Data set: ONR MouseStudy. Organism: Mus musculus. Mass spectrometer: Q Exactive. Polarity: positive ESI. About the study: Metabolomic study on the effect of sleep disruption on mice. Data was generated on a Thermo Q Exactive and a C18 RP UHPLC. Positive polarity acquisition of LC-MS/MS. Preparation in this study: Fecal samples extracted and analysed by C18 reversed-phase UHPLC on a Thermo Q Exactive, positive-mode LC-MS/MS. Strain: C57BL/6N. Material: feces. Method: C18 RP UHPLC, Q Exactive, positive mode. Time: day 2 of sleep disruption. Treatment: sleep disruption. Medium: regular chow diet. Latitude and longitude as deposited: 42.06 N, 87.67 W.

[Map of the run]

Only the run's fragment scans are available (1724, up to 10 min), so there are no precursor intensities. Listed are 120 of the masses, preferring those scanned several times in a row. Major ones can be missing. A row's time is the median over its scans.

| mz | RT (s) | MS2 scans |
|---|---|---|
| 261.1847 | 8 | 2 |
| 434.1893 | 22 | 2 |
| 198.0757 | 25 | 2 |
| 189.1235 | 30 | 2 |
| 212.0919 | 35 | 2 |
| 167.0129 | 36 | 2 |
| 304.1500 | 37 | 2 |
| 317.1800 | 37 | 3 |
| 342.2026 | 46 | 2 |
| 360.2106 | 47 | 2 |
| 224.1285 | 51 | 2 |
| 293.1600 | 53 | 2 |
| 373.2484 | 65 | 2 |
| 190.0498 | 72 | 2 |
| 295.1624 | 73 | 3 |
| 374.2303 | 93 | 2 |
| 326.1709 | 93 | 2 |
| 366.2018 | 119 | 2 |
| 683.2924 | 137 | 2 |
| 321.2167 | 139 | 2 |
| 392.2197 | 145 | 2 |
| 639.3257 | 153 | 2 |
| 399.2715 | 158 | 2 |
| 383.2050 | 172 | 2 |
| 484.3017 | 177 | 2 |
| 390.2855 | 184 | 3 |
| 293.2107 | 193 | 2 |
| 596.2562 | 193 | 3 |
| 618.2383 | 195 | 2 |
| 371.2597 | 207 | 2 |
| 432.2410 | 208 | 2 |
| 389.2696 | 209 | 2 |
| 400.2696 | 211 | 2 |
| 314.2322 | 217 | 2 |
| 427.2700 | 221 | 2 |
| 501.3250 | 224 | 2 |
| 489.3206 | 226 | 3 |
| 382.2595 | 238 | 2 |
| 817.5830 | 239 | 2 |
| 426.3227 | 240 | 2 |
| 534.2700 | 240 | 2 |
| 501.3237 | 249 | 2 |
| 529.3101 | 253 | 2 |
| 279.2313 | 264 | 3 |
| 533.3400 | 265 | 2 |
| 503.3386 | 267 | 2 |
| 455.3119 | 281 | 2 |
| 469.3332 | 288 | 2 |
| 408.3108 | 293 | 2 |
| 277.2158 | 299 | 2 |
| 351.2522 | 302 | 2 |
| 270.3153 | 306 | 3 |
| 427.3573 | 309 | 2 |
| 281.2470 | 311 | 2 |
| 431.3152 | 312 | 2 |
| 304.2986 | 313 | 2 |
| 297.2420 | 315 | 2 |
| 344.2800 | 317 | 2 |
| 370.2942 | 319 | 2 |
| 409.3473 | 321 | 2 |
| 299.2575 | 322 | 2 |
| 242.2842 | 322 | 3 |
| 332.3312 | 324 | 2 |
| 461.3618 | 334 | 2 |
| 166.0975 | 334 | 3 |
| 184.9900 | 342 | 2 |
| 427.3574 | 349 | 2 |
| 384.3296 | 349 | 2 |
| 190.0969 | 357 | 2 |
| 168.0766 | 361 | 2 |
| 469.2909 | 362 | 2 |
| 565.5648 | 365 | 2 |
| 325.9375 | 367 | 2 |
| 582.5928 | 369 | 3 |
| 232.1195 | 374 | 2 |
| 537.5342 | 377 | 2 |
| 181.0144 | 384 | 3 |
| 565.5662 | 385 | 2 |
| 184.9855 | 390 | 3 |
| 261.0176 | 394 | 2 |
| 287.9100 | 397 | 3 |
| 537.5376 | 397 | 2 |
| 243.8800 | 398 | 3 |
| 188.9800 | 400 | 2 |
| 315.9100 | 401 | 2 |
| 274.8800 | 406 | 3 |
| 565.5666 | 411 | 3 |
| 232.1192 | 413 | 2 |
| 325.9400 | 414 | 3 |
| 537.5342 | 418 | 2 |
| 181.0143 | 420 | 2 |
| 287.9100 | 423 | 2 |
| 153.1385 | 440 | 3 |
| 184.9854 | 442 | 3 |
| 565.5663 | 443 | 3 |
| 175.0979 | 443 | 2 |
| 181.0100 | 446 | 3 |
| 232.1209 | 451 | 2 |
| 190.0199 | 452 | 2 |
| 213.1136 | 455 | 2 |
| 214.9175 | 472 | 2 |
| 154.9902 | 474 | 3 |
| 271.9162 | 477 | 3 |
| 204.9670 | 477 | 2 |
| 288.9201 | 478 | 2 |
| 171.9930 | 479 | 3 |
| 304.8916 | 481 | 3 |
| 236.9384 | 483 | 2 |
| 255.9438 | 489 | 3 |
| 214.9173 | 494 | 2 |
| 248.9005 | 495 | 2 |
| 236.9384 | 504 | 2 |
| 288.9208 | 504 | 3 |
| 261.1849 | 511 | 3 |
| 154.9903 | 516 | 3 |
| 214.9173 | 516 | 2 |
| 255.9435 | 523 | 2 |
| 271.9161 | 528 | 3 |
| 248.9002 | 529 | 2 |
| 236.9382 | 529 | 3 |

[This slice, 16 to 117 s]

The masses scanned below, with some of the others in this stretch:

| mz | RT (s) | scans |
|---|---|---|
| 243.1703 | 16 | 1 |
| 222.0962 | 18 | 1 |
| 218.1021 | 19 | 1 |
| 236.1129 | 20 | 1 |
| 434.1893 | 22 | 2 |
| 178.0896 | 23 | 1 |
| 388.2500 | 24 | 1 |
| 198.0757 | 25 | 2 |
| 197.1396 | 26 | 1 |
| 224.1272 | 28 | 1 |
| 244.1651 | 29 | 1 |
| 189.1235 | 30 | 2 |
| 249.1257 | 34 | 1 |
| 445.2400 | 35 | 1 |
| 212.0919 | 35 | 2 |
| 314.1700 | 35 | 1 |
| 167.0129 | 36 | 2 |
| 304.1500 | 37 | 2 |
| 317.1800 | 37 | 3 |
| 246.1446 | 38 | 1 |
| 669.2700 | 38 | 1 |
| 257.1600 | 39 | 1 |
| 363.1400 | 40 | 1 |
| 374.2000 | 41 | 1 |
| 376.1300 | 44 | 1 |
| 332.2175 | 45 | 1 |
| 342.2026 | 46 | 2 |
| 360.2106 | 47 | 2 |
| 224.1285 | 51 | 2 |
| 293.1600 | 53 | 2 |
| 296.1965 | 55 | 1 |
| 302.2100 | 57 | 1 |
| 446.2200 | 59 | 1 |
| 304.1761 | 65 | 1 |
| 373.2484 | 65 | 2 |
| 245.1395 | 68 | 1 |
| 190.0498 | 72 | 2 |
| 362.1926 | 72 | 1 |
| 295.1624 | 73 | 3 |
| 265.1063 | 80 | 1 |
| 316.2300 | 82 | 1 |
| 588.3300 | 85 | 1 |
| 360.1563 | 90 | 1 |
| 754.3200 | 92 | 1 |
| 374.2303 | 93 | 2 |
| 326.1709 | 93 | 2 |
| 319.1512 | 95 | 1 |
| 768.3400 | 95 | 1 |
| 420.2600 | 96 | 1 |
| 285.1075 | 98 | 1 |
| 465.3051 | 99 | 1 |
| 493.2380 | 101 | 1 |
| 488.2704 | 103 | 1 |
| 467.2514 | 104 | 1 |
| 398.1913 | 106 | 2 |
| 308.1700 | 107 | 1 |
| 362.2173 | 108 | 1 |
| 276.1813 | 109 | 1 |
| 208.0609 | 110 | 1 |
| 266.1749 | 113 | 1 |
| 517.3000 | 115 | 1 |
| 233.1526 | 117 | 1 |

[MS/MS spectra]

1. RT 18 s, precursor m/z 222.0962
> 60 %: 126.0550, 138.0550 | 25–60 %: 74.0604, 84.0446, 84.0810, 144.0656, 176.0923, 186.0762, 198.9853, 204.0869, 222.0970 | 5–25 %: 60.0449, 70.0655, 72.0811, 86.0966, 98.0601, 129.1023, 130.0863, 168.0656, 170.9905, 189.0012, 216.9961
Ion C8H16NO6+, likely [M+H]+ of C8H15NO6; structure open. (p = 0.94). Likely class: Organooxygen compounds.
Peak formulas, by exact mass: m/z 222.0970 precursor | m/z 204.0869 C8H14NO5+ (loss of H2O) | m/z 186.0762 C8H12NO4+ (loss of 2 H2O) | m/z 176.0923 C7H14NO4+ (loss of CH2O2) | m/z 168.0656 C8H10NO3+ (loss of 3 H2O) | m/z 144.0656 C6H10NO3+ (loss of C2H6O3) | m/z 138.0550 C7H8NO2+ | m/z 130.0863 C6H12NO2+ (loss of C2H4O4) | m/z 126.0550 C6H8NO2+ | m/z 98.0601 C5H8NO+ | m/z 86.0966 C5H12N+ | m/z 84.0810 C5H10N+ | m/z 84.0446 C4H6NO+ | m/z 74.0604 C3H8NO+ | m/z 72.0811 C4H10N+ | m/z 70.0655 C4H8N+ | m/z 60.0449 C2H6NO+

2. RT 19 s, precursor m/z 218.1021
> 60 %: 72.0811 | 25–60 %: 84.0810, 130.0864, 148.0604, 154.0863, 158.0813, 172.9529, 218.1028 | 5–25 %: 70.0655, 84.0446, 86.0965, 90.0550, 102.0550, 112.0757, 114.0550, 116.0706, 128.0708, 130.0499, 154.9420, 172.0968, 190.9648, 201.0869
The ion is C9H16NO5+. (p = 1.00). Likely class: Carboxylic acids and derivatives.
Peak formulas, by exact mass: m/z 218.1028 precursor | m/z 172.0968 C8H14NO3+ (loss of CH2O2) | m/z 158.0813 C7H12NO3+ (loss of C2H4O2) | m/z 154.0863 C8H12NO2+ (loss of CH2O2 + H2O) | m/z 148.0604 C5H10NO4+ (loss of C4H6O) | m/z 130.0864 C6H12NO2+ (loss of C3H4O3) | m/z 130.0499 C5H8NO3+ (loss of C4H8O2) | m/z 128.0708 C6H10NO2+ (loss of C3H6O3) | m/z 116.0706 C5H10NO2+ | m/z 114.0550 C5H8NO2+ | m/z 112.0757 C6H10NO+ | m/z 102.0550 C4H8NO2+ | m/z 90.0550 C3H8NO2+ | m/z 86.0965 C5H12N+ | m/z 84.0810 C5H10N+ | m/z 84.0446 C4H6NO+ | m/z 72.0811 C4H10N+ | m/z 70.0655 C4H8N+

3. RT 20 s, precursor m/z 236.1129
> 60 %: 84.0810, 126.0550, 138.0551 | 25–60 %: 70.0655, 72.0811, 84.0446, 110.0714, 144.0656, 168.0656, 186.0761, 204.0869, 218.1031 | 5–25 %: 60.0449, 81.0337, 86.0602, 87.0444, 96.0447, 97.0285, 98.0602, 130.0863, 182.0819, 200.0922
Tentatively Methyl 2-acetamido-2-deoxy-glucopyranoside, COC1OC(CO)C(O)C(O)C1NC(C)=O or a related isomer (C9H17NO6, [M+H]+). (p = 0.67). Likely class: Organooxygen compounds.
Peak formulas, by exact mass: m/z 218.1031 C9H16NO5+ (loss of H2O) | m/z 204.0869 C8H14NO5+ (loss of CH4O) | m/z 200.0922 C9H14NO4+ (loss of 2 H2O) | m/z 186.0761 C8H12NO4+ | m/z 182.0819 C9H12NO3+ (loss of 3 H2O) | m/z 168.0656 C8H10NO3+ | m/z 144.0656 C6H10NO3+ (loss of C3H8O3) | m/z 138.0551 C7H8NO2+ | m/z 130.0863 C6H12NO2+ | m/z 126.0550 C6H8NO2+ | m/z 98.0602 C5H8NO+ | m/z 97.0285 C5H5O2+ | m/z 96.0447 C5H6NO+ | m/z 87.0444 C4H7O2+ | m/z 86.0602 C4H8NO+ | m/z 84.0810 C5H10N+ | m/z 84.0446 C4H6NO+ | m/z 81.0337 C5H5O+ | m/z 72.0811 C4H10N+ | m/z 70.0655 C4H8N+ | m/z 60.0449 C2H6NO+
Candidates for C9H17NO6 [M+H]+, with the chance of each: Methyl 2-acetamido-2-deoxy-glucopyranoside, COC1OC(CO)C(O)C(O)C1NC(C)=O (20%) | COC1C(O)C(CO)OC(O)C1NC(C)=O (3%) | none of these (77%)

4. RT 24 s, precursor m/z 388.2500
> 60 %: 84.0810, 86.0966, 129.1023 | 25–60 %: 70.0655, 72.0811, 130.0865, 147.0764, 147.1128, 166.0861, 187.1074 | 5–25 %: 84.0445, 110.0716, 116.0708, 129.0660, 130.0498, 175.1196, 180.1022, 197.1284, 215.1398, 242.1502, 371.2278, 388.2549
By mass alone: 147.1128 C6H15N2O2+, 147.0764 C5H11N2O3+, 130.0865 C6H12NO2+, 130.0498 C5H8NO3+, 129.0660 C5H9N2O2+, 116.0708 C5H10NO2+, 86.0966 C5H12N+, 84.0810 C5H10N+, 84.0445 C4H6NO+, 72.0811 C4H10N+, 70.0655 C4H8N+.

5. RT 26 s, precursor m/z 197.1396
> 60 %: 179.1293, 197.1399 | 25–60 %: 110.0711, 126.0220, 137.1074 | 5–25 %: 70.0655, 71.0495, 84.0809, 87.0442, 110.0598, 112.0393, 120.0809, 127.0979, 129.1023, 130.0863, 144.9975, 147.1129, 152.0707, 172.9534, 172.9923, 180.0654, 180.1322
The ion is C9H17N4O+. (p = 0.93).
Peak formulas, by exact mass: m/z 197.1399 precursor | m/z 179.1293 C9H15N4+ (loss of H2O) | m/z 137.1074 C8H13N2+ (loss of CH4N2O) | m/z 129.1023 C6H13N2O+ (loss of C3H4N2) | m/z 127.0979 C5H11N4+ (loss of C4H6O) | m/z 120.0809 C8H10N+ (loss of CH7N3O) | m/z 110.0711 C5H8N3+ (loss of C4H9NO) | m/z 110.0598 C6H8NO+ (loss of C3H9N3) | m/z 84.0809 C5H10N+ | m/z 71.0495 C4H7O+ | m/z 70.0655 C4H8N+

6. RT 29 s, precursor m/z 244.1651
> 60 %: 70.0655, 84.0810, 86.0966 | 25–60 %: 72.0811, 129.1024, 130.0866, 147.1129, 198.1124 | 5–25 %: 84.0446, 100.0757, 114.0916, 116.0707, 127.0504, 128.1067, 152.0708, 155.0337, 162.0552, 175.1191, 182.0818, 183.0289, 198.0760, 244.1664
Ion C11H22N3O3+, likely [M+H]+ of C11H21N3O3; structure open. (p = 0.81). Likely class: Carboxylic acids and derivatives.
Peak formulas, by exact mass: m/z 244.1664 precursor | m/z 198.1124 C10H16NO3+ (loss of CH6N2) | m/z 152.0708 C8H10NO2+ | m/z 147.1129 C6H15N2O2+ (loss of C5H7NO) | m/z 130.0866 C6H12NO2+ | m/z 129.1024 C6H13N2O+ | m/z 128.1067 C7H14NO+ | m/z 127.0504 C5H7N2O2+ | m/z 116.0707 C5H10NO2+ | m/z 114.0916 C6H12NO+ | m/z 100.0757 C5H10NO+ | m/z 86.0966 C5H12N+ | m/z 84.0810 C5H10N+ | m/z 84.0446 C4H6NO+ | m/z 72.0811 C4H10N+ | m/z 70.0655 C4H8N+

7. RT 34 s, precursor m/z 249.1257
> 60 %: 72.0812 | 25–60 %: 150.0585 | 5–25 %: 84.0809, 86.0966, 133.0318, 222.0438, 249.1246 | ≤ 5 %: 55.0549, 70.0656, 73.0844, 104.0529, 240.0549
Level 2: C10H20N2O3S | [M+H]+ | CSCCC(NC(=O)C(N)C(C)C)C(=O)O. Belongs to Carboxylic acids and derivatives.
Peak formulas, by exact mass: m/z 249.1246 precursor | m/z 150.0585 C5H12NO2S+ (piece *NC(CCSC)C(=O)O) | m/z 133.0318 C5H9O2S+ (piece *C(CCSC)C(=O)O) | m/z 104.0529 C4H10NS+ | m/z 86.0966 C5H12N+ | m/z 84.0809 C5H10N+ | m/z 72.0812 C4H10N+ valine immonium | m/z 70.0656 C4H8N+ | m/z 55.0549 C4H7+

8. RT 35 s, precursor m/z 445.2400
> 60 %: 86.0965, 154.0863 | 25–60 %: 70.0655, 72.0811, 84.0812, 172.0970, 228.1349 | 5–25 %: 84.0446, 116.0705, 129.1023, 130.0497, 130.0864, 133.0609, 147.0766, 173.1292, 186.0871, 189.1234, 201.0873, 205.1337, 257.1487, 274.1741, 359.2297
By mass alone: 147.0766 C5H11N2O3+, 130.0497 C5H8NO3+, 116.0705 C5H10NO2+, 86.0965 C5H12N+, 84.0812 C5H10N+, 84.0446 C4H6NO+, 72.0811 C4H10N+, 70.0655 C4H8N+.

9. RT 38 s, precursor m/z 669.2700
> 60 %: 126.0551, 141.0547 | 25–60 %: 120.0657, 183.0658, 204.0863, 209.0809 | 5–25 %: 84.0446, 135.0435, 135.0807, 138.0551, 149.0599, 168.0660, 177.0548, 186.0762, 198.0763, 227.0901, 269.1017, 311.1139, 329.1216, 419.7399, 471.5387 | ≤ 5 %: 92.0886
Candidate ion formulas, none certain: C27H45N2O17+ 0.28. By mass alone: 168.0660 C8H10NO3+, 120.0657 C4H10NO3+, 84.0446 C4H6NO+.

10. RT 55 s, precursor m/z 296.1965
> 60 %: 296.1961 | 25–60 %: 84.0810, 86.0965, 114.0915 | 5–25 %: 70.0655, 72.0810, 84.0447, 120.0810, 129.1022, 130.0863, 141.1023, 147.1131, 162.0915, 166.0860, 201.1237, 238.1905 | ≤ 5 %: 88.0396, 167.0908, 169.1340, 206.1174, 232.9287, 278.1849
Best ion formula, uncertain: C15H26N3O3+. Another ion of the same compound would help confirm this. (p = 0.56).
Peak formulas, by exact mass: m/z 296.1961 precursor | m/z 278.1849 C15H24N3O2+ (loss of H2O) | m/z 238.1905 C13H24N3O+ (loss of C2H2O2) | m/z 206.1174 C12H16NO2+ (loss of C3H10N2O) | m/z 201.1237 C9H17N2O3+ (loss of C6H9N) | m/z 169.1340 C9H17N2O+ | m/z 166.0860 C9H12NO2+ | m/z 162.0915 C10H12NO+ | m/z 147.1131 C6H15N2O2+ | m/z 141.1023 C7H13N2O+ | m/z 130.0863 C6H12NO2+ | m/z 129.1022 C6H13N2O+ | m/z 120.0810 C8H10N+ | m/z 114.0915 C6H12NO+ | m/z 88.0396 C3H6NO2+ | m/z 86.0965 C5H12N+ | m/z 84.0810 C5H10N+ | m/z 84.0447 C4H6NO+ | m/z 72.0810 C4H10N+ | m/z 70.0655 C4H8N+

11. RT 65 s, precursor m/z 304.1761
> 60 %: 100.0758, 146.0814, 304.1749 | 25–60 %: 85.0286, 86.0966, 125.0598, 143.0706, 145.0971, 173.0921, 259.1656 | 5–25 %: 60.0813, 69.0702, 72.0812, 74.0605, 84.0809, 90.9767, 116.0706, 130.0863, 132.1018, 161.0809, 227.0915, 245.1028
Lipid: CAR 7:1;O2 (C14H25NO6, [M+H]+). Only the carbons, unsaturation and extra oxygens of the chain are known.
Peak formulas, by exact mass: m/z 304.1749 precursor | m/z 245.1028 C11H17O6+ (loss of C3H9N) | m/z 227.0915 C11H15O5+ | m/z 161.0809 C7H13O4+ | m/z 146.0814 C6H12NO3+ | m/z 143.0706 C7H11O3+ | m/z 132.1018 C6H14NO2+ | m/z 130.0863 C6H12NO2+ | m/z 125.0598 C7H9O2+ | m/z 116.0706 C5H10NO2+ | m/z 100.0758 C5H10NO+ | m/z 86.0966 C5H12N+ | m/z 85.0286 C4H5O2+ | m/z 84.0809 C5H10N+ | m/z 74.0605 C3H8NO+ | m/z 72.0812 C4H10N+ | m/z 69.0702 C5H9+ | m/z 60.0813 C3H10N+

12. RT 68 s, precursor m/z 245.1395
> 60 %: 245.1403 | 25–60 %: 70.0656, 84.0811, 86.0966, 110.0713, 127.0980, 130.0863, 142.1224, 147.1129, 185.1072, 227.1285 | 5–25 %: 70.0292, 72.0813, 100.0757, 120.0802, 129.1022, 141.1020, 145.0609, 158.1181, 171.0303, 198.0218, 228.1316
Candidate ion formulas, none certain: C13H17N4O+ 0.61. If right, neutral C13H16N4O, [M+H]+. Under C13H17N4O+: assigned ions: 227.1285 C13H15N4+, 185.1072 C12H13N2+, 141.1020 C7H13N2O+, 129.1022 C6H13N2O+, 127.0980 C5H11N4+, 120.0802 C8H10N+, 110.0713 C5H8N3+, 100.0757 C5H10NO+, 86.0966 C5H12N+, 84.0811 C5H10N+, 72.0813 C4H10N+, 70.0656 C4H8N+, 70.0292 C3H4NO+. Losses from the precursor: H2O to 227.1285.

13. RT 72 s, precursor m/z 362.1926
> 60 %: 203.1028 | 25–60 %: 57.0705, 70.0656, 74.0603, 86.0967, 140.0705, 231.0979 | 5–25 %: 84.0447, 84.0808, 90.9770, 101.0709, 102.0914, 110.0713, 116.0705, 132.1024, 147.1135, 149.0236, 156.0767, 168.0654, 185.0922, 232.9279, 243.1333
Ion C15H28N3O7+, likely [M+H]+ of C15H27N3O7; structure open. (p = 0.97).
Peak formulas, by exact mass: m/z 243.1333 C11H19N2O4+ | m/z 231.0979 C9H15N2O5+ | m/z 203.1028 C8H15N2O4+ | m/z 185.0922 C8H13N2O3+ | m/z 168.0654 C8H10NO3+ | m/z 156.0767 C6H10N3O2+ | m/z 149.0236 C8H5O3+ | m/z 147.1135 C6H15N2O2+ | m/z 140.0705 C7H10NO2+ | m/z 132.1024 C6H14NO2+ | m/z 116.0705 C5H10NO2+ | m/z 110.0713 C5H8N3+ | m/z 102.0914 C5H12NO+ | m/z 101.0709 C4H9N2O+ | m/z 86.0967 C5H12N+ | m/z 84.0808 C5H10N+ | m/z 84.0447 C4H6NO+ | m/z 74.0603 C3H8NO+ | m/z 70.0656 C4H8N+ | m/z 57.0705 C4H9+

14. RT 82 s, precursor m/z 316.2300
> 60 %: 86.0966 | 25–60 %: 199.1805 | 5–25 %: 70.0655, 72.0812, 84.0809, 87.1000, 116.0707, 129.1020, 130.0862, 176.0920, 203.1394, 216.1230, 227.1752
By mass alone: 116.0707 C5H10NO2+, 86.0966 C5H12N+, 84.0809 C5H10N+, 72.0812 C4H10N+, 70.0655 C4H8N+.

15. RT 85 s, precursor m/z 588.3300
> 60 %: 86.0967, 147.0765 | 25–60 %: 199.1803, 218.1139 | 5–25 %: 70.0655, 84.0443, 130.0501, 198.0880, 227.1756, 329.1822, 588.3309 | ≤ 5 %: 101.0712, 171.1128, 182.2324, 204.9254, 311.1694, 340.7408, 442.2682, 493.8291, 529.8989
By mass alone: 147.0765 C5H11N2O3+, 130.0501 C5H8NO3+, 86.0967 C5H12N+, 84.0443 C4H6NO+, 70.0655 C4H8N+.

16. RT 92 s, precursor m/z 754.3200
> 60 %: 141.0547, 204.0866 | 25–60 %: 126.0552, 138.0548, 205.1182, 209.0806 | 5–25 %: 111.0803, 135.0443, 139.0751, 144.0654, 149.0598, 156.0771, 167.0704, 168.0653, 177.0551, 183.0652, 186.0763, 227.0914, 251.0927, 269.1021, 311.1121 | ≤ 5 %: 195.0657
Candidate ion formulas, none certain: C43H48NO11+ 0.15. By mass alone: 144.0654 C6H10NO3+, 126.0552 C6H8NO2+.

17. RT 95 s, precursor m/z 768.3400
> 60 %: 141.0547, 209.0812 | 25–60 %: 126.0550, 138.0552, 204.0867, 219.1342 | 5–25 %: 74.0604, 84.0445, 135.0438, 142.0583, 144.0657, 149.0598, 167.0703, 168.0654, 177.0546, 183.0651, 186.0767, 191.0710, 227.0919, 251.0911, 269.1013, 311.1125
By mass alone: 144.0657 C6H10NO3+, 84.0445 C4H6NO+, 74.0604 C3H8NO+.

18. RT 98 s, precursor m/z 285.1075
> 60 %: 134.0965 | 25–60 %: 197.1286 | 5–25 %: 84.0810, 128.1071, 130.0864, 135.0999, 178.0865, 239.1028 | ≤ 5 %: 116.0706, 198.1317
C12H17N2O6+ fits the precursor's mass; [M+H]+ of C12H16N2O6. Structure not assigned.
Peak formulas, by exact mass: m/z 239.1028 C11H15N2O4+ (loss of CH2O2) | m/z 197.1286 C10H17N2O2+ (loss of C2O4) | m/z 178.0865 C10H12NO2+ | m/z 134.0965 C9H12N+ | m/z 130.0864 C6H12NO2+ | m/z 128.1071 C7H14NO+ | m/z 116.0706 C5H10NO2+ | m/z 84.0810 C5H10N+

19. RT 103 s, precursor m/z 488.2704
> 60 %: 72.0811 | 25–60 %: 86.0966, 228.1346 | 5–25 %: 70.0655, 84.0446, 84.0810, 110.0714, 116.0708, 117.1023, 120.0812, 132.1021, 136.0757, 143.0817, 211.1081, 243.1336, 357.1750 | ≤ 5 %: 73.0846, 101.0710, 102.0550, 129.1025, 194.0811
Ion C21H38N5O8+, likely [M+H]+ of C21H37N5O8; structure open. (p = 0.90).
Peak formulas, by exact mass: m/z 357.1750 C15H25N4O6+ | m/z 243.1336 C11H19N2O4+ | m/z 228.1346 C10H18N3O3+ | m/z 211.1081 C10H15N2O3+ | m/z 143.0817 C6H11N2O2+ | m/z 136.0757 C8H10NO+ | m/z 132.1021 C6H14NO2+ | m/z 129.1025 C6H13N2O+ | m/z 120.0812 C8H10N+ | m/z 117.1023 C5H13N2O+ | m/z 116.0708 C5H10NO2+ | m/z 110.0714 C5H8N3+ | m/z 86.0966 C5H12N+ | m/z 84.0810 C5H10N+ | m/z 84.0446 C4H6NO+ | m/z 72.0811 C4H10N+ | m/z 70.0655 C4H8N+
Candidates for C21H37N5O8 [M+H]+, with the chance of each: CC(C)CC(NC(=O)C(CCC(=O)O)NC(=O)C(CCC(N)=O)NC(=O)C(N)C(C)C)C(=O)O (in silico) (9%) | CCC(C)C(NC(=O)C(CCC(=O)O)NC(=O)C(CCC(N)=O)NC(=O)C(N)C(C)C)C(=O)O (in silico) (4%) | none of these (87%)

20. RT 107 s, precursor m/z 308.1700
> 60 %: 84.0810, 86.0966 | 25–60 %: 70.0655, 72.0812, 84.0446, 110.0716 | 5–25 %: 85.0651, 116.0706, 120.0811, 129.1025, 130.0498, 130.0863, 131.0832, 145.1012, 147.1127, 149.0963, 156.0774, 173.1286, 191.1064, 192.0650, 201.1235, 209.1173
Candidate ion formulas, none certain: C13H26NO7+ 0.46. By mass alone: 147.1127 C6H15N2O2+, 130.0498 C5H8NO3+, 129.1025 C6H13N2O+, 120.0811 C8H10N+, 116.0706 C5H10NO2+, 86.0966 C5H12N+, 85.0651 C5H9O+, 84.0810 C5H10N+, 84.0446 C4H6NO+, 72.0812 C4H10N+, 70.0655 C4H8N+.

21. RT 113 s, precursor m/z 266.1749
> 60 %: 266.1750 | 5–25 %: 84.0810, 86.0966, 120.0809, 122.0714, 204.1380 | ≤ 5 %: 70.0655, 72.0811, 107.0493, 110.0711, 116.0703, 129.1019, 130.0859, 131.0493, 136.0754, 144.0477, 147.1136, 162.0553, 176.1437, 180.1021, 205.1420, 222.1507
The ion is C15H24NO3+. (p = 0.99).
Peak formulas, by exact mass: m/z 266.1750 precursor | m/z 204.1380 C13H18NO+ (loss of C2H6O2) | m/z 180.1021 C10H14NO2+ (loss of C5H10O) | m/z 176.1437 C12H18N+ (loss of C3H6O3) | m/z 136.0754 C8H10NO+ | m/z 131.0493 C9H7O+ | m/z 130.0859 C6H12NO2+ | m/z 120.0809 C8H10N+ | m/z 116.0703 C5H10NO2+ | m/z 107.0493 C7H7O+ | m/z 86.0966 C5H12N+ | m/z 84.0810 C5H10N+ | m/z 72.0811 C4H10N+ | m/z 70.0655 C4H8N+

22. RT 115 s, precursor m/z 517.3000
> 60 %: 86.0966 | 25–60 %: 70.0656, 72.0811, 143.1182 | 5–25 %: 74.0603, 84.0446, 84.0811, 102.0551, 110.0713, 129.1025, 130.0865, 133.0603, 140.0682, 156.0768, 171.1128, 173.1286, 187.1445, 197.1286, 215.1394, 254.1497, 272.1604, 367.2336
By mass alone: 156.0768 C6H10N3O2+, 143.1182 C7H15N2O+, 130.0865 C6H12NO2+, 129.1025 C6H13N2O+, 102.0551 C4H8NO2+, 86.0966 C5H12N+, 84.0811 C5H10N+, 84.0446 C4H6NO+, 74.0603 C3H8NO+, 72.0811 C4H10N+, 70.0656 C4H8N+.

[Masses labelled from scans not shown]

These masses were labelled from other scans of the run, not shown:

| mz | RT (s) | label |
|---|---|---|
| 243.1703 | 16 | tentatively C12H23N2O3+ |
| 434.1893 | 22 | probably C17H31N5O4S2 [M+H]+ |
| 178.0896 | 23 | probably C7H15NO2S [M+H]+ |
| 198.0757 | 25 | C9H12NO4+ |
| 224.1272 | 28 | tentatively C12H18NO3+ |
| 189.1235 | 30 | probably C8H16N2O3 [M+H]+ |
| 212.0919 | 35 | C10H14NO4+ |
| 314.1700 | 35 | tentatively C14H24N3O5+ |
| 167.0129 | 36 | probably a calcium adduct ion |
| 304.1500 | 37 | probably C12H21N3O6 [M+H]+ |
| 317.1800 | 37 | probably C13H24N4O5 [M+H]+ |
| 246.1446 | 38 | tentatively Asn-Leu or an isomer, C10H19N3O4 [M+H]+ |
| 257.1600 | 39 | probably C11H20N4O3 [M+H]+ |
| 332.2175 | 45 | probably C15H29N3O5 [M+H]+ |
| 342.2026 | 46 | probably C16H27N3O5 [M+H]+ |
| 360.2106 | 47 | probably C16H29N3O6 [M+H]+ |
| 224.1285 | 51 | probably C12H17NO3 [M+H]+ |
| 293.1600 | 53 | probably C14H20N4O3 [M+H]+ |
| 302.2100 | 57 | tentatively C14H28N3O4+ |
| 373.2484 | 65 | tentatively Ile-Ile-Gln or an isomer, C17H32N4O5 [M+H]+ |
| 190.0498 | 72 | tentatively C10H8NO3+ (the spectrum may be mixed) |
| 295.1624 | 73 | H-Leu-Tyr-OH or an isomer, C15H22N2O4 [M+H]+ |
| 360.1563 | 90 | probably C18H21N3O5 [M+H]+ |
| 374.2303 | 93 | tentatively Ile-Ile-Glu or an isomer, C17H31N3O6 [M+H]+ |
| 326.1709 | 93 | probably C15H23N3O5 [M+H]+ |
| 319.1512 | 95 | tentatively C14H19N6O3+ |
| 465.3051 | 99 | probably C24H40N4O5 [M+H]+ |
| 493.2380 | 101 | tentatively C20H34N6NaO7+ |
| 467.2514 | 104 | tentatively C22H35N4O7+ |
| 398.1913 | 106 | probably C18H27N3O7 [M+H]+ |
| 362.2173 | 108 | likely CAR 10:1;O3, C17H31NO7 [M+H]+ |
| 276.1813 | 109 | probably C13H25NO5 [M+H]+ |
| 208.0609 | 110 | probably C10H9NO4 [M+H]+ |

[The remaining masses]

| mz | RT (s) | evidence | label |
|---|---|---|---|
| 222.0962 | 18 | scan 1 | probably C8H15NO6 [M+H]+ |
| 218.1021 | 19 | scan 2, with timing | probably [M+H-H2O]+ of the molecule that gives 236.1129 (tentatively Methyl 2-acetamido-2-deoxy-glucopyranoside or an isomer) |
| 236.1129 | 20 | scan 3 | tentatively Methyl 2-acetamido-2-deoxy-glucopyranoside or an isomer, C9H17NO6 [M+H]+ |
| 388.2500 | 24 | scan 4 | unknown |
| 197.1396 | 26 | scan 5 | C9H17N4O+ |
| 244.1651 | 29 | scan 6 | probably C11H21N3O3 [M+H]+ |
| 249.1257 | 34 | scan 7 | putatively CSCCC(NC(=O)C(N)C(C)C)C(=O)O, C10H20N2O3S [M+H]+ |
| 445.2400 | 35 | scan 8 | unknown |
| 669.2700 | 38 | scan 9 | unknown |
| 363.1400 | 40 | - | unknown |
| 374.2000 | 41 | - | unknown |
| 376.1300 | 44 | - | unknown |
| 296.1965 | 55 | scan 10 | tentatively C15H26N3O3+ |
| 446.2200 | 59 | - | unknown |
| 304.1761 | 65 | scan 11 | CAR 7:1;O2, C14H25NO6 [M+H]+ |
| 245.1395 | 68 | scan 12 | unknown |
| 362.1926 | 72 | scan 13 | probably C15H27N3O7 [M+H]+ |
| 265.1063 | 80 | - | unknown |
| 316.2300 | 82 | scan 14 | unknown |
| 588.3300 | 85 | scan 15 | unknown |
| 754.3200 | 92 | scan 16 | unknown |
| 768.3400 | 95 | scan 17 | unknown |
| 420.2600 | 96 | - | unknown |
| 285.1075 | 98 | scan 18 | probably C12H16N2O6 [M+H]+ |
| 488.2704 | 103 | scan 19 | probably C21H37N5O8 [M+H]+ |
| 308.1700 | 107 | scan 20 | unknown |
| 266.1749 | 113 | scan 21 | C15H24NO3+ |
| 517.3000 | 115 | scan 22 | unknown |
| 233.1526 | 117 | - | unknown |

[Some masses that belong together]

- At 20 s, 2 masses probably come from one molecule, tentatively Methyl 2-acetamido-2-deoxy-glucopyranoside or an isomer (C9H17NO6): 236.1129 [M+H]+ and 218.1021 [M+H-H2O]+.